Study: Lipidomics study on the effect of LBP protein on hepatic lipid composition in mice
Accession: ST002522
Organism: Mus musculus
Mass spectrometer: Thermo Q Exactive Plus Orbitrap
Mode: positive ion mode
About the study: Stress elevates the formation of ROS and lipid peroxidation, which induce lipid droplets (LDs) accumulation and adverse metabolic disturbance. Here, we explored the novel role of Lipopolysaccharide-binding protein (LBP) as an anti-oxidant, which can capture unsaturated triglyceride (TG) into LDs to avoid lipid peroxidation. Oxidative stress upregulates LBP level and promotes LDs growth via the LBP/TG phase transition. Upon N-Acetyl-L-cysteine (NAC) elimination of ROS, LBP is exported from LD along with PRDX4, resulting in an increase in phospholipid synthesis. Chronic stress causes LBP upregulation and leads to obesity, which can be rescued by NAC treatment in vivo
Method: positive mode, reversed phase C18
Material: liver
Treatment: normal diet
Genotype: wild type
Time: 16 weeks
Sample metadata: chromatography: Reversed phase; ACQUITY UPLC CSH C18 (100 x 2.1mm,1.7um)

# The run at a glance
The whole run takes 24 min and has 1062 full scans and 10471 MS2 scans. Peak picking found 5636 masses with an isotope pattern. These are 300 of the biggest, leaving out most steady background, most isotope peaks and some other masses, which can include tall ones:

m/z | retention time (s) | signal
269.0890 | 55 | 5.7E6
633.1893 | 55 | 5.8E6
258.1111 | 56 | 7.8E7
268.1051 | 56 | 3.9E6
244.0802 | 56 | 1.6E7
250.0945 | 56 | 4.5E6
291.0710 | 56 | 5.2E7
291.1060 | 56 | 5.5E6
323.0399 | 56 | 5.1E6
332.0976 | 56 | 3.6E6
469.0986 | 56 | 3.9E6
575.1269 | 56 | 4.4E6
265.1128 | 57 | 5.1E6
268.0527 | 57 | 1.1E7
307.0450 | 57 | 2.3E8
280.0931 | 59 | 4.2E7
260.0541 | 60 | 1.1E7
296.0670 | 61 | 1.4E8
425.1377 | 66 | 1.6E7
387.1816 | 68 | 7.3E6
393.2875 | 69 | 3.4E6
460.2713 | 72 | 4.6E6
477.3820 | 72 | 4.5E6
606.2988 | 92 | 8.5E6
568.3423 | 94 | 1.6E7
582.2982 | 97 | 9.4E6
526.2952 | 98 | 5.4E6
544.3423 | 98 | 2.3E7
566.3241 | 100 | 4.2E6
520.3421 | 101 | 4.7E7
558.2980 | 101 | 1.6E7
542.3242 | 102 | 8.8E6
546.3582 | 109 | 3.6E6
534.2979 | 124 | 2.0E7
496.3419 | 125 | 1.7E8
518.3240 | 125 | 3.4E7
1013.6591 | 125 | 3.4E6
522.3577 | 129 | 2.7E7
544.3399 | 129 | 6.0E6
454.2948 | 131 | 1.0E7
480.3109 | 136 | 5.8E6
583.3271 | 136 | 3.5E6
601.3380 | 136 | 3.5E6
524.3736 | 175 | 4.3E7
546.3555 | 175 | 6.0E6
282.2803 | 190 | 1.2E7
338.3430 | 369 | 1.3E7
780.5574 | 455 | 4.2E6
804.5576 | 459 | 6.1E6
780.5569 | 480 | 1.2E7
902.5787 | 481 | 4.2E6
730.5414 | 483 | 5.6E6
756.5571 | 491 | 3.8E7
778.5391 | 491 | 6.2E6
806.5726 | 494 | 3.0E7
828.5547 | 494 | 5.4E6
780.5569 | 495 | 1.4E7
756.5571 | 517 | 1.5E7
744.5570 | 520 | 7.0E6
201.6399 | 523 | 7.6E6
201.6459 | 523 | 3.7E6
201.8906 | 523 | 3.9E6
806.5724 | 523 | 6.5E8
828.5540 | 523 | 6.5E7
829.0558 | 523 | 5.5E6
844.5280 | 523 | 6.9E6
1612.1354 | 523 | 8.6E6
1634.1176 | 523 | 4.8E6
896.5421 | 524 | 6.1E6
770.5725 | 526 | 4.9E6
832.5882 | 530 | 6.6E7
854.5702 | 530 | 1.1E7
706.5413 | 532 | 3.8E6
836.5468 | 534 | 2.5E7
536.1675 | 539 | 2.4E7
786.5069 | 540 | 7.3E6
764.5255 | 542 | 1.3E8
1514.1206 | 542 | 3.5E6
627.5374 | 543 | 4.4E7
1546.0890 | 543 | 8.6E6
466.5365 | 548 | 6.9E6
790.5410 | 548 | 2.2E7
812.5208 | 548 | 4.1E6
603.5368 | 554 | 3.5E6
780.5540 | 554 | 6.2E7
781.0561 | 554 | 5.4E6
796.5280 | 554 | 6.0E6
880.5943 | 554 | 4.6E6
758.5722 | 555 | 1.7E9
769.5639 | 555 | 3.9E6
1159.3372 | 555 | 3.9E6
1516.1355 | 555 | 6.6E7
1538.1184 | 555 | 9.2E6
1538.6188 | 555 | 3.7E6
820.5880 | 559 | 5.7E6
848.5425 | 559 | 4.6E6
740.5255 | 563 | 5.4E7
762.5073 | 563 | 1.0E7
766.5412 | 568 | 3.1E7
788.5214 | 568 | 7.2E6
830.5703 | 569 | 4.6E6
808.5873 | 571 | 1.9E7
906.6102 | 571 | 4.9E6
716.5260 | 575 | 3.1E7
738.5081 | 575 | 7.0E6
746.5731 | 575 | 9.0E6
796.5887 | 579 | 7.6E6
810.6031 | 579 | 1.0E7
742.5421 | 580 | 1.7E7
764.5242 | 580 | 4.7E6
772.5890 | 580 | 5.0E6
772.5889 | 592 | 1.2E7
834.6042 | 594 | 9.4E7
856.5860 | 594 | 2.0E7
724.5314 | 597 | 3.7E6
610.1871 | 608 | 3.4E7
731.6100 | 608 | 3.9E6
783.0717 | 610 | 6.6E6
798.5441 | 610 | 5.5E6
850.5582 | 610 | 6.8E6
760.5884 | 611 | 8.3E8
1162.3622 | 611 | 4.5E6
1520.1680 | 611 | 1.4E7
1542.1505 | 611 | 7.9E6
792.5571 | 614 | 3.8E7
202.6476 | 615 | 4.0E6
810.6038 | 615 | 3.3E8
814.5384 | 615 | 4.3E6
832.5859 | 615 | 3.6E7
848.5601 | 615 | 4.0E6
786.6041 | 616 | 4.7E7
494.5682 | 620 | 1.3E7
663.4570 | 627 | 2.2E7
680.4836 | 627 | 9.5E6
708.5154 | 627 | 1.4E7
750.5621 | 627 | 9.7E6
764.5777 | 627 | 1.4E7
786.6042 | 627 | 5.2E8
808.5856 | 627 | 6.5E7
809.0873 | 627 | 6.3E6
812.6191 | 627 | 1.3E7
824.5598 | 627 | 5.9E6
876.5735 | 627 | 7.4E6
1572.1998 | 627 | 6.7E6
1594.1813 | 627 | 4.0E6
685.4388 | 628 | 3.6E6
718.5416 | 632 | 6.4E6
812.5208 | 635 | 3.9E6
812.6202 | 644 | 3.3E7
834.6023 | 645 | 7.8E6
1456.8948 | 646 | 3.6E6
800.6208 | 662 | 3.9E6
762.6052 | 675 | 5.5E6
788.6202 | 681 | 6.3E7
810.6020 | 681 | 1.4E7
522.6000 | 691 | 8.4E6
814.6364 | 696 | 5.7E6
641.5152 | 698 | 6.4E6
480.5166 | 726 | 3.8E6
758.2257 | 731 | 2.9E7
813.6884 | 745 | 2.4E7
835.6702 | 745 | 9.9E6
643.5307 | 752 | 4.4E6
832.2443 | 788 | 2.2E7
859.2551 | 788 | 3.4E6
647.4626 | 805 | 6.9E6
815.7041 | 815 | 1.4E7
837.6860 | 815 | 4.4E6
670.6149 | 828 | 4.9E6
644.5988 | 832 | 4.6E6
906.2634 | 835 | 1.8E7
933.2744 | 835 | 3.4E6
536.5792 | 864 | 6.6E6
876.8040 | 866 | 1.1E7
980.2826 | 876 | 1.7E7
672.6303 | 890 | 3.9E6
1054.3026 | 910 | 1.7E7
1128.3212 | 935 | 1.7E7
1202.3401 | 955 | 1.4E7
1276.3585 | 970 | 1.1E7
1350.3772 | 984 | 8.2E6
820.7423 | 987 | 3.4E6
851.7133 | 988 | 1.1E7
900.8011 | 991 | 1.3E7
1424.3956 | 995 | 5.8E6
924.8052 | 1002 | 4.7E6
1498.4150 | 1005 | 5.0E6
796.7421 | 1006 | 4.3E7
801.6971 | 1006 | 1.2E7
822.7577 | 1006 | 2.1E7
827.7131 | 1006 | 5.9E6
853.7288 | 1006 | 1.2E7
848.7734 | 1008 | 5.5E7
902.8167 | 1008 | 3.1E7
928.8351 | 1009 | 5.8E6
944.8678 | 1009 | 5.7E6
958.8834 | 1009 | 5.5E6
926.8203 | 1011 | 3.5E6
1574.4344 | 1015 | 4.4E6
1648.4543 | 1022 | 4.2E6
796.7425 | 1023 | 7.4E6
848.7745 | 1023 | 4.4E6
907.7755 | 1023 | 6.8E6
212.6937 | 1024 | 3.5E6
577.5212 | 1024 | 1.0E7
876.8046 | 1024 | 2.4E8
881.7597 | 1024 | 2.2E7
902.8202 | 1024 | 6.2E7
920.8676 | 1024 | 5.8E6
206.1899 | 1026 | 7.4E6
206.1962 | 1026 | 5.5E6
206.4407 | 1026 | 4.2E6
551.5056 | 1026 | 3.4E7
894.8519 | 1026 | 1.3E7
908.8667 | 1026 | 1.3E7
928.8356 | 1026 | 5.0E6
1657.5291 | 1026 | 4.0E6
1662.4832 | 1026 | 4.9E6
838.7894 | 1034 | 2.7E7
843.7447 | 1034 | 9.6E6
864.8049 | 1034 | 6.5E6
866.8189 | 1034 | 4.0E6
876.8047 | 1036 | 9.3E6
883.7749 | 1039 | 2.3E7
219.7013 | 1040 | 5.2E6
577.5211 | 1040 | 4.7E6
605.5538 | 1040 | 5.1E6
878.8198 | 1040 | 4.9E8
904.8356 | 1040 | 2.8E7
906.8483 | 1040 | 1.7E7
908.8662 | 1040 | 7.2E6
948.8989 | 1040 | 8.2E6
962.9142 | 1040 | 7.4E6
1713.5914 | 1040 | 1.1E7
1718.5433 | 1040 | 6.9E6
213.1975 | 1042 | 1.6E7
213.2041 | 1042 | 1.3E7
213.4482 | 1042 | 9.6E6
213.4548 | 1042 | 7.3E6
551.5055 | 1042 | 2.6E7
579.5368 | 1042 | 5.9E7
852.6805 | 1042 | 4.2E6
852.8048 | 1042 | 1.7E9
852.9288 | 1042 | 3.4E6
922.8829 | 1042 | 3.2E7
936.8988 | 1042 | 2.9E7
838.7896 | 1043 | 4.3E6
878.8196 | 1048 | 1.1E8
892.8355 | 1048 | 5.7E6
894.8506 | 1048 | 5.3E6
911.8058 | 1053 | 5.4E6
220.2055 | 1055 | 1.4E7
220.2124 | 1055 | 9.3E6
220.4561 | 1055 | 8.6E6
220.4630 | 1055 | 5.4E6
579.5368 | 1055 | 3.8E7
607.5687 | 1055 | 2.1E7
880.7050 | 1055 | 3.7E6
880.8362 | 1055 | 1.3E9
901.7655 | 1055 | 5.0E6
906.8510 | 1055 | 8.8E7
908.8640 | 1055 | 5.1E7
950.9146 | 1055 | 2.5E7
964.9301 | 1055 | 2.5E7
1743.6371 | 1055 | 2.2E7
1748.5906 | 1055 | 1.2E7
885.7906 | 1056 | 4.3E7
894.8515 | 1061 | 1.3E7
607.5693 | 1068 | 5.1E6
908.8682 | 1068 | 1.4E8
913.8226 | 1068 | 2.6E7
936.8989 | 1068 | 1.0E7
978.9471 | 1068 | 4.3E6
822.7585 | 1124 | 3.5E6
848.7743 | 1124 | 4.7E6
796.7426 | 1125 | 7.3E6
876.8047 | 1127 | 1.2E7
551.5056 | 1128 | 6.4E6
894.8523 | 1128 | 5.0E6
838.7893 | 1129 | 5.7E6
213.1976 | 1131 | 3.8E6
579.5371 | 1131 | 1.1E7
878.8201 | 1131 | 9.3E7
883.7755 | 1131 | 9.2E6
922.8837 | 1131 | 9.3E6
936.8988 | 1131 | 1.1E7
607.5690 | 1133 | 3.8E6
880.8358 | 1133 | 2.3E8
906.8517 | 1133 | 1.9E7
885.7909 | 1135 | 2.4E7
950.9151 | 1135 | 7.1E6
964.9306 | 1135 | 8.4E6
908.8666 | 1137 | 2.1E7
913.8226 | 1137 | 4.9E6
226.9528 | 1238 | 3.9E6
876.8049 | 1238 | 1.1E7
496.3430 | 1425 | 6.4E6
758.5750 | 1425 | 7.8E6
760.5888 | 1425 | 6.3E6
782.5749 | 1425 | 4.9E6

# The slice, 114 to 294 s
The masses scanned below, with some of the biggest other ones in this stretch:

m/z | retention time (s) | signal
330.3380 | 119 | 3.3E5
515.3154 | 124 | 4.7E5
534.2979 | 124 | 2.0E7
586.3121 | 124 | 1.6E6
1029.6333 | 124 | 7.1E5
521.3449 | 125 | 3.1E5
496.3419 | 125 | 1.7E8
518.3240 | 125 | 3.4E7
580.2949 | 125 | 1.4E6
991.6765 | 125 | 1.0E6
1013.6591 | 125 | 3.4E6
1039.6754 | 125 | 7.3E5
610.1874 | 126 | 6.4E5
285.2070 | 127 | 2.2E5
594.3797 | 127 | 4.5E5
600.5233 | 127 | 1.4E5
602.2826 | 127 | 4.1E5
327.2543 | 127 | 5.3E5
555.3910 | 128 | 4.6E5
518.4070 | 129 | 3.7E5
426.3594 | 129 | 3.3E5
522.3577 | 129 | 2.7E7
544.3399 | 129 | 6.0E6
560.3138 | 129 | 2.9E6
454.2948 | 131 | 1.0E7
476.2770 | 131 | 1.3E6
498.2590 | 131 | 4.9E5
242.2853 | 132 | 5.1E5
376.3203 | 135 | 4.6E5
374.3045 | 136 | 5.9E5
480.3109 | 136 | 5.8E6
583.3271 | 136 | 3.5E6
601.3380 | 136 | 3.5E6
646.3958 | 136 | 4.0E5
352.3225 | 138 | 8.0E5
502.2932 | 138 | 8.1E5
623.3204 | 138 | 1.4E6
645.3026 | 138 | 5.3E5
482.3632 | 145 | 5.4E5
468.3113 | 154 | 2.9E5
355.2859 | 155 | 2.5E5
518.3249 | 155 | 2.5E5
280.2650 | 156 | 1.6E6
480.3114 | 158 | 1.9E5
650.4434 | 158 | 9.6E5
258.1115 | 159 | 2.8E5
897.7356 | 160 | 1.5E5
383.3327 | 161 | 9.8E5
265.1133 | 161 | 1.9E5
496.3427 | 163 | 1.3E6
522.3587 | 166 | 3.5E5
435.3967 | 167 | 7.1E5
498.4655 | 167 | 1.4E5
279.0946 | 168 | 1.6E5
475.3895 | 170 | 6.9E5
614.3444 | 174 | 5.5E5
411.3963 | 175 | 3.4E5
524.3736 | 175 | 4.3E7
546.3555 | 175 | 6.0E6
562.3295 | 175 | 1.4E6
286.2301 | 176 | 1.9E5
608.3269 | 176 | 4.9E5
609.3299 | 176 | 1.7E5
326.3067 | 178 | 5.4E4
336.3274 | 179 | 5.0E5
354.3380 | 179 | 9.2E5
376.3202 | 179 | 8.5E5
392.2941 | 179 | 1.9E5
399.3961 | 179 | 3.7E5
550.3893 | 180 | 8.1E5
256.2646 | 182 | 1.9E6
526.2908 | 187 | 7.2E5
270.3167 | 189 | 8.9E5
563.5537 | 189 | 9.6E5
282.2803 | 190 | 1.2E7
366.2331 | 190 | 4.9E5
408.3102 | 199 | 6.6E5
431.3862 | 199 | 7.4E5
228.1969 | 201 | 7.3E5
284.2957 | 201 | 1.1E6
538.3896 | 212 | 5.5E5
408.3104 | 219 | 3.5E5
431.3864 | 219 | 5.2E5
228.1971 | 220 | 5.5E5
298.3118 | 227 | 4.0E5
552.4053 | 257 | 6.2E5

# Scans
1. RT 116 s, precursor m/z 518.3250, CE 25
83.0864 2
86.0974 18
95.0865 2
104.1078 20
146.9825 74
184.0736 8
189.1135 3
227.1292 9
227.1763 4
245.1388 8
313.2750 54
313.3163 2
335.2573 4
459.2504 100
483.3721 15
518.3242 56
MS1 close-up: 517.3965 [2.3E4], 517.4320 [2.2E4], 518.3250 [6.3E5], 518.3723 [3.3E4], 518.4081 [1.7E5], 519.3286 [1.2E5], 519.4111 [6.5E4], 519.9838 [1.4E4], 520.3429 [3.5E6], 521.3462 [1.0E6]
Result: The ion is C24H50NNaO7P+.

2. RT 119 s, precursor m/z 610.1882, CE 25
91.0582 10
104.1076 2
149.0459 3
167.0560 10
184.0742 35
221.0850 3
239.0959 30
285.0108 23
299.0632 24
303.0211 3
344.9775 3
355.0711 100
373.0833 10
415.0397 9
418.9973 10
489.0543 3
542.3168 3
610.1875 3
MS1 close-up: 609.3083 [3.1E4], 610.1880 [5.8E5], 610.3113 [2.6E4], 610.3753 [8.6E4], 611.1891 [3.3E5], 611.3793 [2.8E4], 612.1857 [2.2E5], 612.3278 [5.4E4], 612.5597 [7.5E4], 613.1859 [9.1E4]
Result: Likely siloxane background ion.

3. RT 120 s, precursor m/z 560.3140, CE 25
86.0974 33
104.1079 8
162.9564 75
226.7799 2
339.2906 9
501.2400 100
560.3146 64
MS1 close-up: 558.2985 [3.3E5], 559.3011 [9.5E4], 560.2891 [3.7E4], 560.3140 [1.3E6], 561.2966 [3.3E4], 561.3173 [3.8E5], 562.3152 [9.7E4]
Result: Ion formula probably C26H52KNO7P+. Likely class: Glycerophospholipids.
Peak formulas, by exact mass: m/z 86.0974 C5H12N+; m/z 104.1079 C5H14NO+; m/z 162.9564 C2H5KO4P+; m/z 560.3146 C26H52KNO7P+ precursor

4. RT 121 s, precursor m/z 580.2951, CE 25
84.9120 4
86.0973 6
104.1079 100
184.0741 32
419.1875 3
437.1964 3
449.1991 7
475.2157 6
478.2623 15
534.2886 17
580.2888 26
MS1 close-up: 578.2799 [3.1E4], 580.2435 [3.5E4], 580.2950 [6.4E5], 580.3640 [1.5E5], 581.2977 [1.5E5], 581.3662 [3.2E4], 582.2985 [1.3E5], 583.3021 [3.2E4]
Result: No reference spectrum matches. Formula candidates: C33H42NO8+, score 0.13. Low-mass fragments fit 104.1079 C5H14NO+, 86.0973 C5H12N+. Often a marker: 104.1079 (choline); isomers are possible.

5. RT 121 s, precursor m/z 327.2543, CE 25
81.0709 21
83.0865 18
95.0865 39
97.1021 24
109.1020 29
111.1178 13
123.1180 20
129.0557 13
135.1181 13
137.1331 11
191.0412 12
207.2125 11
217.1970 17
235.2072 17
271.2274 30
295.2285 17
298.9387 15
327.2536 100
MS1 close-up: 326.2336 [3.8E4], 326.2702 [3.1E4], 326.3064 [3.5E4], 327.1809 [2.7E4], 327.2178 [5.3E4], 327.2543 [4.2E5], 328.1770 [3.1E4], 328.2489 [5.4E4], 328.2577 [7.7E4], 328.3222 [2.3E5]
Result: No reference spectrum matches. No confident formula. Precursor loses CH4O to 295.2285. Low-mass fragments fit 137.1331 C10H17+, 135.1181 C10H15+, 129.0557 C6H9O3+, 123.1180 C9H15+, 111.1178 C8H15+, 109.1020 C8H13+, 97.1021 C7H13+, 95.0865 C7H11+, 83.0865 C6H11+, 81.0709 C6H9+.

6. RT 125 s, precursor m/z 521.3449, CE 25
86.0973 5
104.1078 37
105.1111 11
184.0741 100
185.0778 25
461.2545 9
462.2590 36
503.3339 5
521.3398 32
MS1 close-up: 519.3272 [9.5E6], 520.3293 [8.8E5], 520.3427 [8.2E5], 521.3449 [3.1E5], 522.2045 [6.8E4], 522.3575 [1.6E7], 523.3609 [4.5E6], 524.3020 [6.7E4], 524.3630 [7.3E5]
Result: Tentatively the lipid LPC 18:2 (C26H50NO7P, [M+H]+). The selected precursor is its M+1 isotope peak.

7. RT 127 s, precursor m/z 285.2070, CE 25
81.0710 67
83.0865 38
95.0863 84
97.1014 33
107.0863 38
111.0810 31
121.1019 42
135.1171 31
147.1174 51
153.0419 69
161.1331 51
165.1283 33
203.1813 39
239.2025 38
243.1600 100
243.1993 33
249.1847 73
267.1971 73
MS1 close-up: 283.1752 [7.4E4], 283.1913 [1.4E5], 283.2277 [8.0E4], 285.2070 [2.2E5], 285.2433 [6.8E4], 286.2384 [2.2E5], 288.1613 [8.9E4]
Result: The ion is C16H29O4+.
Peak formulas, by exact mass: m/z 81.0710 C6H9+; m/z 83.0865 C6H11+; m/z 95.0863 C7H11+; m/z 97.1014 C7H13+; m/z 107.0863 C8H11+; m/z 111.0810 C7H11O+; m/z 121.1019 C9H13+; m/z 135.1171 C10H15+; m/z 147.1174 C11H15+; m/z 165.1283 C11H17O+; m/z 203.1813 C15H23+; m/z 239.2025 C15H27O2+ loss of CH2O2; m/z 267.1971 C16H27O3+ loss of H2O

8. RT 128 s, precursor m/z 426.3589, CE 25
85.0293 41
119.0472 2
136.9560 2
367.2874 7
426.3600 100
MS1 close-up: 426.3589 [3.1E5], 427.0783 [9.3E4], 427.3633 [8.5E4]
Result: Ion formula probably C25H48NO4+. Likely class: Fatty Acyls.
Peak formulas, by exact mass: m/z 85.0293 C4H5O2+; m/z 367.2874 C22H39O4+ loss of C3H9N; m/z 426.3600 C25H48NO4+ precursor

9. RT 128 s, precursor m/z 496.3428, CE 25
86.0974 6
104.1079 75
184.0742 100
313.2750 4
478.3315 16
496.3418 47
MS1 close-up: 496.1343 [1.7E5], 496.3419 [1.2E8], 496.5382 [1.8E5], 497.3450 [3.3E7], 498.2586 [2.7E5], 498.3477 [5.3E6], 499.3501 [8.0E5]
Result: This mass peaks at the same time as that of scan 1, and the two masses fit one molecule, C24H50NO7P, as [M+Na]+ there and [M+H]+ here. Lipid: LPC 16:0 (C24H50NO7P, [M+H]+).
Peak formulas, by exact mass: m/z 86.0974 C5H12N+; m/z 104.1079 C5H14NO+; m/z 184.0742 C5H15NO4P+; m/z 478.3315 C24H49NO6P+ loss of H2O; m/z 496.3418 C24H51NO7P+ precursor

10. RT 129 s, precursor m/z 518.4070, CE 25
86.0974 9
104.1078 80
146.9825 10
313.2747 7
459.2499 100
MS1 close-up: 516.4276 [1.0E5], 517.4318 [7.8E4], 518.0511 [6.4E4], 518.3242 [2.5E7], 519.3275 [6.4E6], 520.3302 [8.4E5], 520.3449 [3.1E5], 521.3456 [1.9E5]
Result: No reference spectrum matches. No confident formula. Low-mass fragments fit 104.1078 C5H14NO+, 86.0974 C5H12N+. Often a marker: 104.1078 (choline); isomers are possible. The spectrum may be mixed.

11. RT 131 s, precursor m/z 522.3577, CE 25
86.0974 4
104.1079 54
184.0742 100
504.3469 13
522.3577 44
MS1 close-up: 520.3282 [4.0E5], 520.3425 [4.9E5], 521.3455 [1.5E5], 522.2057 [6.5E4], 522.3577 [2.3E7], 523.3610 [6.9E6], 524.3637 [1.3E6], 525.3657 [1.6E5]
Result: Comes out with scan 3, and together they fit one molecule, C26H52NO7P, as [M+K]+ there and [M+H]+ here. [M+H]+ of LPC 18:1, C26H52NO7P (rule-based lipid annotation).
Peak formulas, by exact mass: m/z 104.1079 C5H14NO+; m/z 184.0742 C5H15NO4P+; m/z 522.3577 C26H53NO7P+ precursor

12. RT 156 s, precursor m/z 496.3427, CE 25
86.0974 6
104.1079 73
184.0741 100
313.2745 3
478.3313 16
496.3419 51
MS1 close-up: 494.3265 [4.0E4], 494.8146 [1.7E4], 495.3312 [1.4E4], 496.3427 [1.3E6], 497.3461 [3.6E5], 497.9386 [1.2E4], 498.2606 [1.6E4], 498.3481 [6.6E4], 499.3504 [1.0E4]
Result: Level 3: LPC 16:0 | C24H50NO7P | [M+H]+.
Peak formulas, by exact mass: m/z 86.0974 C5H12N+; m/z 104.1079 C5H14NO+; m/z 184.0741 C5H15NO4P+; m/z 496.3419 C24H51NO7P+ precursor

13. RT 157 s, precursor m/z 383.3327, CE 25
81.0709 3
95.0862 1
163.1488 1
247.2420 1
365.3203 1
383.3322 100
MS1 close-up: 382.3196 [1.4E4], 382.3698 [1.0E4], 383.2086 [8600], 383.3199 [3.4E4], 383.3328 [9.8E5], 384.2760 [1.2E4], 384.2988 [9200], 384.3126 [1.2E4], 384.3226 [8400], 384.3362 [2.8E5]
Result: The ion is C27H43O+. Likely class: Steroids and steroid derivatives.
Peak formulas, by exact mass: m/z 81.0709 C6H9+; m/z 95.0862 C7H11+; m/z 163.1488 C12H19+; m/z 383.3322 C27H43O+ precursor

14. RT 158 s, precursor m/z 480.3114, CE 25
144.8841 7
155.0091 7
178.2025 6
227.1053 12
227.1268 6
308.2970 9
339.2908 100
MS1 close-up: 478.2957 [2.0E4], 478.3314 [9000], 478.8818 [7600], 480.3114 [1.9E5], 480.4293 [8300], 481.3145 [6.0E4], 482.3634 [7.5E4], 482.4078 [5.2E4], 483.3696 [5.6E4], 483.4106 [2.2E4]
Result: Level 3: LPE 18:1 | C23H46NO7P | [M+H]+.
Peak formulas, by exact mass: m/z 227.1053 C8H20O5P+; m/z 308.2970 C20H38NO+

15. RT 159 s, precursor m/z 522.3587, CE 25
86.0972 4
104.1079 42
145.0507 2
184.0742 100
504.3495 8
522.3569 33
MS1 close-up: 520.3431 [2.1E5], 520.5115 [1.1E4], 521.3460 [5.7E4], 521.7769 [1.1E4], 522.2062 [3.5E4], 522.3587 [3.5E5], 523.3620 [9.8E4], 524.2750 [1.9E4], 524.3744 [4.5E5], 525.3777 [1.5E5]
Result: [M+H]+ of LPC 18:1, C26H52NO7P (rule-based lipid annotation).
Peak formulas, by exact mass: m/z 86.0972 C5H12N+; m/z 104.1079 C5H14NO+; m/z 184.0742 C5H15NO4P+; m/z 504.3495 C26H51NO6P+ loss of H2O; m/z 522.3569 C26H53NO7P+ precursor

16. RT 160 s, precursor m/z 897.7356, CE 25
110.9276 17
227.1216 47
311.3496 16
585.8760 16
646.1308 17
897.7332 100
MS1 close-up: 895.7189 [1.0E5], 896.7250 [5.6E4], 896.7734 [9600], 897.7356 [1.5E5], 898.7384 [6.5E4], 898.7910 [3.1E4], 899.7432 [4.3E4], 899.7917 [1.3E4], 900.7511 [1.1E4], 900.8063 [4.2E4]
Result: The ion is C55H102KO6+. Another ion of the same compound would help confirm this.

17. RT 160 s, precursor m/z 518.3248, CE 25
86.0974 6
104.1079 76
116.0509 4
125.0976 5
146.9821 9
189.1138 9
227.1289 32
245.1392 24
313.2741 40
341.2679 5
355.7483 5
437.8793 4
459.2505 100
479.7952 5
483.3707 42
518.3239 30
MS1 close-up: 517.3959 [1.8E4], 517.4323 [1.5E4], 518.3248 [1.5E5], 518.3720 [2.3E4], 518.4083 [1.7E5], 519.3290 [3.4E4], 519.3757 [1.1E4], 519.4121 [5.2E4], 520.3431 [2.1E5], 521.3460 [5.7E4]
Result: Lipid LPC 16:0 (C24H50NO7P, [M+Na]+); chains and positions are not fixed.
Peak formulas, by exact mass: m/z 86.0974 C5H12N+; m/z 104.1079 C5H14NO+; m/z 116.0509 C8H6N+; m/z 125.0976 C8H13O+; m/z 146.9821 C2H5NaO4P+; m/z 189.1138 C9H17O4+; m/z 227.1289 C12H19O4+; m/z 341.2679 C18H38NaO4+; m/z 459.2505 C21H41NaO7P+ loss of C3H9N; m/z 518.3239 C24H50NNaO7P+ precursor

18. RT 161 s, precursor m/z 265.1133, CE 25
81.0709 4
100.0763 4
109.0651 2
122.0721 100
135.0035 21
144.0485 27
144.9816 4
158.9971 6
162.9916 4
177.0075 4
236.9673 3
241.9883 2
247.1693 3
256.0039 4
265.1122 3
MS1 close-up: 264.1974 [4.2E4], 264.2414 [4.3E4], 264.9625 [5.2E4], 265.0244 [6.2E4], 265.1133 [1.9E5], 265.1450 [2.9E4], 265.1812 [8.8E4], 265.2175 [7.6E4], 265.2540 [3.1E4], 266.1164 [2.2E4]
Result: The ion is C12H17N4OS+. Likely class: Diazines.
Peak formulas, by exact mass: m/z 100.0763 C5H10NO+; m/z 122.0721 C6H8N3+; m/z 144.0485 C6H10NOS+; m/z 265.1122 C12H17N4OS+ precursor

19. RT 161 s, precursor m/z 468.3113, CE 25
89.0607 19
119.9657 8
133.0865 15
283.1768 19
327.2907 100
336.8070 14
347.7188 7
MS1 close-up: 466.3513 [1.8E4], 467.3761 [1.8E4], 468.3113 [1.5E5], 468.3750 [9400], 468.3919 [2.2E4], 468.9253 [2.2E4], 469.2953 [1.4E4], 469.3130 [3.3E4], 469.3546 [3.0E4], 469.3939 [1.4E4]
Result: Level 3: LPE 17:0 | C22H46NO7P | [M+H]+.
Peak formulas, by exact mass: m/z 89.0607 C4H9O2+; m/z 133.0865 C6H13O3+

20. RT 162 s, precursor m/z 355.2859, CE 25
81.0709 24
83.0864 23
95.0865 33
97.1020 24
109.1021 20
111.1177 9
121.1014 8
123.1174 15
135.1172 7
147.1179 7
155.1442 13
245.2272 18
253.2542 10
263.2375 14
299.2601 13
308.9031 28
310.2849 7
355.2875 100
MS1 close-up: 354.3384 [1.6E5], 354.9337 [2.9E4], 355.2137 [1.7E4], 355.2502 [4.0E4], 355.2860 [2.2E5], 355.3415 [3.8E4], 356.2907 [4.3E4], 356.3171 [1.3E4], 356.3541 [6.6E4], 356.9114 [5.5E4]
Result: The ion is C21H39O4+. Possibly formed in the source.
Peak formulas, by exact mass: m/z 81.0709 C6H9+; m/z 83.0864 C6H11+; m/z 95.0865 C7H11+; m/z 97.1020 C7H13+; m/z 109.1021 C8H13+; m/z 111.1177 C8H15+; m/z 121.1014 C9H13+; m/z 123.1174 C9H15+; m/z 135.1172 C10H15+; m/z 147.1179 C11H15+; m/z 155.1442 C10H19O+; m/z 253.2542 C17H33O+; m/z 299.2601 C18H35O3+ loss of C3H4O; m/z 355.2875 C21H39O4+ precursor

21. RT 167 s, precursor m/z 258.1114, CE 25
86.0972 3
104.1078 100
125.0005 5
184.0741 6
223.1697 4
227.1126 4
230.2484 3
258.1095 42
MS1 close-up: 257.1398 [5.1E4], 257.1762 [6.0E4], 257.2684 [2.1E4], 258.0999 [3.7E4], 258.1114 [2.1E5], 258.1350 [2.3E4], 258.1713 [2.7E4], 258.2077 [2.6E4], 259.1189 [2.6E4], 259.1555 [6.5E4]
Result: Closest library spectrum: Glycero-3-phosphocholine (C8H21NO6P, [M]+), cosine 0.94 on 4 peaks; too weak to name it. Formula candidates: C8H21NO6P+, score 0.35. Low-mass fragments fit 104.1078 C5H14NO+. Often a marker: 104.1078 (choline); isomers are possible.

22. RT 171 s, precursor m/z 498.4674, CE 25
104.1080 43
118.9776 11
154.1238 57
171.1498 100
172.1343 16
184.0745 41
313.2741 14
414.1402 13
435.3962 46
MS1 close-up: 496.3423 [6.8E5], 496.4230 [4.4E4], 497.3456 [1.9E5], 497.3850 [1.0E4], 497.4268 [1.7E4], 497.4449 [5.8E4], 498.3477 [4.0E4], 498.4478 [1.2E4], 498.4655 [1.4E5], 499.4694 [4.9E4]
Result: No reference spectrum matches. No confident formula. Low-mass fragments fit 154.1238 C9H16NO+, 104.1080 C5H14NO+. Often a marker: 104.1080 (choline); isomers are possible.

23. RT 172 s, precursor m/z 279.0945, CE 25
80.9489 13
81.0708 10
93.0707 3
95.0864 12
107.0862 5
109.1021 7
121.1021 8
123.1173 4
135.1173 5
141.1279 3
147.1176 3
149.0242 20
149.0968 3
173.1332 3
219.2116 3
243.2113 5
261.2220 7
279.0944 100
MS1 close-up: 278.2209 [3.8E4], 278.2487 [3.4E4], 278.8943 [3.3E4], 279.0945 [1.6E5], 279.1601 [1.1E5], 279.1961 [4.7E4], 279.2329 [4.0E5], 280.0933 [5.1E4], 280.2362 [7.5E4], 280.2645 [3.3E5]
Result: Ion formula probably C18H16OP+. The call may need more than this one scan. The spectrum may be mixed.

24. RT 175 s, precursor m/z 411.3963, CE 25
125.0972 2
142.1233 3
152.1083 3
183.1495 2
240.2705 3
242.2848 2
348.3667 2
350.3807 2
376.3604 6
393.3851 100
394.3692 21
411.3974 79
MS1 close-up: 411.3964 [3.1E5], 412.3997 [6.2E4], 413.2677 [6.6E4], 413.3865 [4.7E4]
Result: Ion formula probably C25H51N2O2+. Another ion of the same compound would help confirm this.

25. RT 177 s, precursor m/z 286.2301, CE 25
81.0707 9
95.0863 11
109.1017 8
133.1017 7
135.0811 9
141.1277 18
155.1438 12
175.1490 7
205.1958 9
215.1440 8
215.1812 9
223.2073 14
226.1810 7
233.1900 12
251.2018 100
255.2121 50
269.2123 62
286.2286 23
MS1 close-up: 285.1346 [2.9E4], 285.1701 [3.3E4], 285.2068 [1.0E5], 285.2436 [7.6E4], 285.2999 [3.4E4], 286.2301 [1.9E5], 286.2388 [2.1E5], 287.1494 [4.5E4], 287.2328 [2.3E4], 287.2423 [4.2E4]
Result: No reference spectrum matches. No confident formula. Low-mass fragments fit 109.1017 C8H13+, 95.0863 C7H11+, 81.0707 C6H9+. The spectrum may be mixed.

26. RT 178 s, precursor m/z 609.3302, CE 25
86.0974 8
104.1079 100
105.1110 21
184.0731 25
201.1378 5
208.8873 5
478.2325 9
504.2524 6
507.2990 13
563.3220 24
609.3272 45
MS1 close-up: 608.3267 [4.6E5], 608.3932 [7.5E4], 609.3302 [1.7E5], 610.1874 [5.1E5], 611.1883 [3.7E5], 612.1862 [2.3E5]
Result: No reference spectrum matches. No confident formula. Low-mass fragments fit 104.1079 C5H14NO+, 86.0974 C5H12N+. Often a marker: 104.1079 (choline); isomers are possible.

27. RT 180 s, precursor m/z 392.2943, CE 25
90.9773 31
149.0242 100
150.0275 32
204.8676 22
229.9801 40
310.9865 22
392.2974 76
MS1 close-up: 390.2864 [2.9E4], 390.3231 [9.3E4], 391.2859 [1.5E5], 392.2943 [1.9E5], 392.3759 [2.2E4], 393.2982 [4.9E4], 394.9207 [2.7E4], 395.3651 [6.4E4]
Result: The ion is C22H43KNO2+. Another ion of the same compound would help confirm this.

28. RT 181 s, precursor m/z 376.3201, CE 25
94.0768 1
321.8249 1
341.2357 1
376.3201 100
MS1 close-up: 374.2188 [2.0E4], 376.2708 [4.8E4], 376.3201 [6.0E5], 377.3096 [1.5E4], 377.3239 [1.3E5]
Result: Appears at about the same time as scan 27, and together they fit one molecule, C22H43NO2, as [M+K]+ there and [M+Na]+ here. So this ion is probably C22H43NNaO2+.

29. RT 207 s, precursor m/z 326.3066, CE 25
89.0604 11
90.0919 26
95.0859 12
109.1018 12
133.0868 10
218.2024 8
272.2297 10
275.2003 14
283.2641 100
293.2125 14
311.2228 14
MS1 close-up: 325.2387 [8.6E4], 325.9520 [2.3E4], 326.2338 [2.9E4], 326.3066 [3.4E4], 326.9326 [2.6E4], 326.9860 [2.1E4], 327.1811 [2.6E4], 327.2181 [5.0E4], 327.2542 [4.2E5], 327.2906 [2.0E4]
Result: The ion is C20H40NO2+. The spectrum may be mixed.

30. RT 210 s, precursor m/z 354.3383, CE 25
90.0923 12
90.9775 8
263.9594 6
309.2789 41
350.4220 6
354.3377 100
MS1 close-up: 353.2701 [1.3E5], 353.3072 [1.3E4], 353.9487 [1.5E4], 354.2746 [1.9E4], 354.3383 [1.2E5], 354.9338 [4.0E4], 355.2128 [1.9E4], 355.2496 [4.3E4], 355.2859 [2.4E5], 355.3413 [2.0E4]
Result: This mass peaks at the same time as that of scan 27, and together they fit one molecule, C22H43NO2, as [M+K]+ there and [M+H]+ here. That would make the ion C22H44NO2+.

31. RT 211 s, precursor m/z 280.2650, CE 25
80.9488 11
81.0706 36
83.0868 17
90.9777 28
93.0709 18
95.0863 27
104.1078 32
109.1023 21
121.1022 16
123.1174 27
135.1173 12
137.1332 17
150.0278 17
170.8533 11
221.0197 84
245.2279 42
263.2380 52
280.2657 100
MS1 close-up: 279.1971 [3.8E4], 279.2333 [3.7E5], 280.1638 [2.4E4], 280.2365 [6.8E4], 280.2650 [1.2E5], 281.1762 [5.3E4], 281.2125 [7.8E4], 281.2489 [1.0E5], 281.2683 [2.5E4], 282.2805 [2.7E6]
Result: Ion formula probably C18H34NO+. The spectrum may be mixed.
Peak formulas, by exact mass: m/z 81.0706 C6H9+; m/z 83.0868 C6H11+; m/z 93.0709 C7H9+; m/z 95.0863 C7H11+; m/z 104.1078 C5H14NO+; m/z 109.1023 C8H13+; m/z 121.1022 C9H13+; m/z 123.1174 C9H15+; m/z 135.1173 C10H15+; m/z 137.1332 C10H17+; m/z 245.2279 C18H29+ loss of H2O + NH3; m/z 280.2657 C18H34NO+ precursor

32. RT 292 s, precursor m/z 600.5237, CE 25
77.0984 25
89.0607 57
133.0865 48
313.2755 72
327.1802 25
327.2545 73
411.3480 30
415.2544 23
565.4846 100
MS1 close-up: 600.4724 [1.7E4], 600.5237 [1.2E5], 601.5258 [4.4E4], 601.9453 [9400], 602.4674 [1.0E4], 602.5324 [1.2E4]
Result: Ion formula probably C35H70NO6+.

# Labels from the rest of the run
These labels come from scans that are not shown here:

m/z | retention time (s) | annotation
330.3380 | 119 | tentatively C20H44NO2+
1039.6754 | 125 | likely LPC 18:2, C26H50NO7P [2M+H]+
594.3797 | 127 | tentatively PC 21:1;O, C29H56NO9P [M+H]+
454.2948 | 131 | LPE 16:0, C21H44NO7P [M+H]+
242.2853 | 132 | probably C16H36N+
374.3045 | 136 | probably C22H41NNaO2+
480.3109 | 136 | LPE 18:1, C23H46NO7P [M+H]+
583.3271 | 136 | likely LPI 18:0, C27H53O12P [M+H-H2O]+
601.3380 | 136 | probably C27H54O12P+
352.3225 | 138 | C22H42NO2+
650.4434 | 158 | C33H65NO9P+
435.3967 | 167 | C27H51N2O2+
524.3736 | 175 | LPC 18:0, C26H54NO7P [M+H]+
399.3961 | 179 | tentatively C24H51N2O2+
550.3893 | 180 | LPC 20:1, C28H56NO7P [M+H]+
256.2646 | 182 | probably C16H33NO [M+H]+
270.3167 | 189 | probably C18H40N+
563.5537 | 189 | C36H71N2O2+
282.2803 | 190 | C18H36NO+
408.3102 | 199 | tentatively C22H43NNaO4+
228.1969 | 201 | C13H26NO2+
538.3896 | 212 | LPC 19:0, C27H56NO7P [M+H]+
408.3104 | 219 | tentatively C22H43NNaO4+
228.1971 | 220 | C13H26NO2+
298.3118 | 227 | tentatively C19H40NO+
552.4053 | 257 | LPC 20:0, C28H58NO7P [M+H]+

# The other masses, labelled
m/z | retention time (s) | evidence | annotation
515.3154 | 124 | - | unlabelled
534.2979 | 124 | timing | probably [M+K]+ of the molecule that gives 496.3419 (LPC 16:0)
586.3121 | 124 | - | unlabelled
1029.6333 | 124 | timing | probably [2M+K]+ of the molecule that gives 496.3419 (LPC 16:0)
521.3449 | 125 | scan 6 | perhaps an isotope peak of C26H51NO7P+
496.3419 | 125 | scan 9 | LPC 16:0, C24H50NO7P [M+H]+
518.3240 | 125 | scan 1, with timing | probably [M+Na]+ of the molecule that gives 496.3419 (LPC 16:0)
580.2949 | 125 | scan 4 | unlabelled
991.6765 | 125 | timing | probably [2M+H]+ of the molecule that gives 496.3419 (LPC 16:0)
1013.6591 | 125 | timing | probably [2M+Na]+ of the molecule that gives 496.3419 (LPC 16:0)
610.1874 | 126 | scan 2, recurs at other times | probably a siloxane background ion (perhaps background, or a peak's tail)
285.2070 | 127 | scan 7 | C16H29O4+
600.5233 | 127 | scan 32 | tentatively C35H70NO6+
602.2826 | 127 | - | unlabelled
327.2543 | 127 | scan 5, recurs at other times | unlabelled (perhaps background, or a peak's tail)
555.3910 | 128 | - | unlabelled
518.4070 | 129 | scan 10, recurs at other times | unlabelled (perhaps background, or a peak's tail)
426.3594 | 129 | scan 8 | tentatively C25H48NO4+
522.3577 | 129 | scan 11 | LPC 18:1, C26H52NO7P [M+H]+
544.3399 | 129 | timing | probably [M+Na]+ of the molecule that gives 522.3577 (LPC 18:1)
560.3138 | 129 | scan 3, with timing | probably [M+K]+ of the molecule that gives 522.3577 (LPC 18:1)
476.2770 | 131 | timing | probably [M+Na]+ of the molecule that gives 454.2948 (LPE 16:0)
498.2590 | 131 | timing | probably [M+2Na-H]+ of the molecule that gives 454.2948 (LPE 16:0)
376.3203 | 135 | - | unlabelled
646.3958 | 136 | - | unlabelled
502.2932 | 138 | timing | probably [M+Na]+ of the molecule that gives 480.3109 (LPE 18:1)
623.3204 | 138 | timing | probably [M+Na]+ of the molecule that gives 601.3380 (C27H53O12P)
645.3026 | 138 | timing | probably [M+2Na-H]+ of the molecule that gives 601.3380 (C27H53O12P)
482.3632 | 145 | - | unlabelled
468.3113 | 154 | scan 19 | LPE 17:0, C22H46NO7P [M+H]+
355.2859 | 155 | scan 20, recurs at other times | C21H39O4+ (perhaps background, or a peak's tail)
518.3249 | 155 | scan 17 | LPC 16:0, C24H50NO7P [M+Na]+
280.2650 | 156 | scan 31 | tentatively C18H34NO+ (the spectrum may be mixed)
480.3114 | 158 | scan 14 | LPE 18:1, C23H46NO7P [M+H]+
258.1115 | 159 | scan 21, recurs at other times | unlabelled (perhaps background, or a peak's tail)
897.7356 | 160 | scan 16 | probably C55H102KO6+
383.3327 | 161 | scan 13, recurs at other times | C27H43O+ (perhaps background, or a peak's tail)
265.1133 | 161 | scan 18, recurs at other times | C12H17N4OS+ (perhaps background, or a peak's tail)
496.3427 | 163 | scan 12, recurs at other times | LPC 16:0, C24H50NO7P [M+H]+ (perhaps background, or a peak's tail)
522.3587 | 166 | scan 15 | LPC 18:1, C26H52NO7P [M+H]+
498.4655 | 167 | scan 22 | unlabelled
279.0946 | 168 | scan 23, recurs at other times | tentatively C18H16OP+ (the spectrum may be mixed) (perhaps background, or a peak's tail)
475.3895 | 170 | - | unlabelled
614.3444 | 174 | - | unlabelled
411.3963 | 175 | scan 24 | tentatively C25H51N2O2+
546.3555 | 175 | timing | probably [M+Na]+ of the molecule that gives 524.3736 (LPC 18:0)
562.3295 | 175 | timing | probably [M+K]+ of the molecule that gives 524.3736 (LPC 18:0)
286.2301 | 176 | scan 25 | unlabelled
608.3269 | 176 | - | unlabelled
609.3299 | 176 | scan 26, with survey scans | probably an isotope peak of 608.3269
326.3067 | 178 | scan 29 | probably C20H40NO2+ (the spectrum may be mixed)
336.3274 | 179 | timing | probably [M+H-H2O]+ of the molecule that gives 354.3380 (C22H43NO2)
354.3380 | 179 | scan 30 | probably C22H44NO2+, which with 376.3202, 392.2941 and 336.3274 fits [M+H]+ of C22H43NO2
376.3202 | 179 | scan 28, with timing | probably [M+Na]+ of the molecule that gives 354.3380 (C22H43NO2)
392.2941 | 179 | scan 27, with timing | probably [M+K]+ of the molecule that gives 354.3380 (C22H43NO2)
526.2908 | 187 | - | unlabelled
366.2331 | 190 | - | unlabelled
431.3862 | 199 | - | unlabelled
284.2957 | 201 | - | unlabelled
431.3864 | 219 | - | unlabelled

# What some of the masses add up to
- At 125 s, 6 masses probably come from one molecule, LPC 16:0 (C24H50NO7P): 496.3419 [M+H]+, 518.3240 [M+Na]+, 534.2979 [M+K]+, 991.6765 [2M+H]+, 1013.6591 [2M+Na]+ and 1029.6333 [2M+K]+.
- At 129 s, 3 masses probably come from one molecule, LPC 18:1 (C26H52NO7P): 522.3577 [M+H]+, 544.3399 [M+Na]+ and 560.3138 [M+K]+.
- At 131 s, 3 masses probably come from one molecule, LPE 16:0 (C21H44NO7P): 454.2948 [M+H]+, 476.2770 [M+Na]+ and 498.2590 [M+2Na-H]+.
- At 136 s, 2 masses probably come from one molecule, LPE 18:1 (C23H46NO7P): 480.3109 [M+H]+ and 502.2932 [M+Na]+.
- At 136 s, 3 masses probably come from one molecule, C27H53O12P: 601.3380 [M+H]+, 623.3204 [M+Na]+ and 645.3026 [M+2Na-H]+.
- At 175 s, 3 masses probably come from one molecule, LPC 18:0 (C26H54NO7P): 524.3736 [M+H]+, 546.3555 [M+Na]+ and 562.3295 [M+K]+.
- At 179 s, 4 masses probably come from one molecule, C22H43NO2: 354.3380 [M+H]+, 376.3202 [M+Na]+, 392.2941 [M+K]+ and 336.3274 [M+H-H2O]+.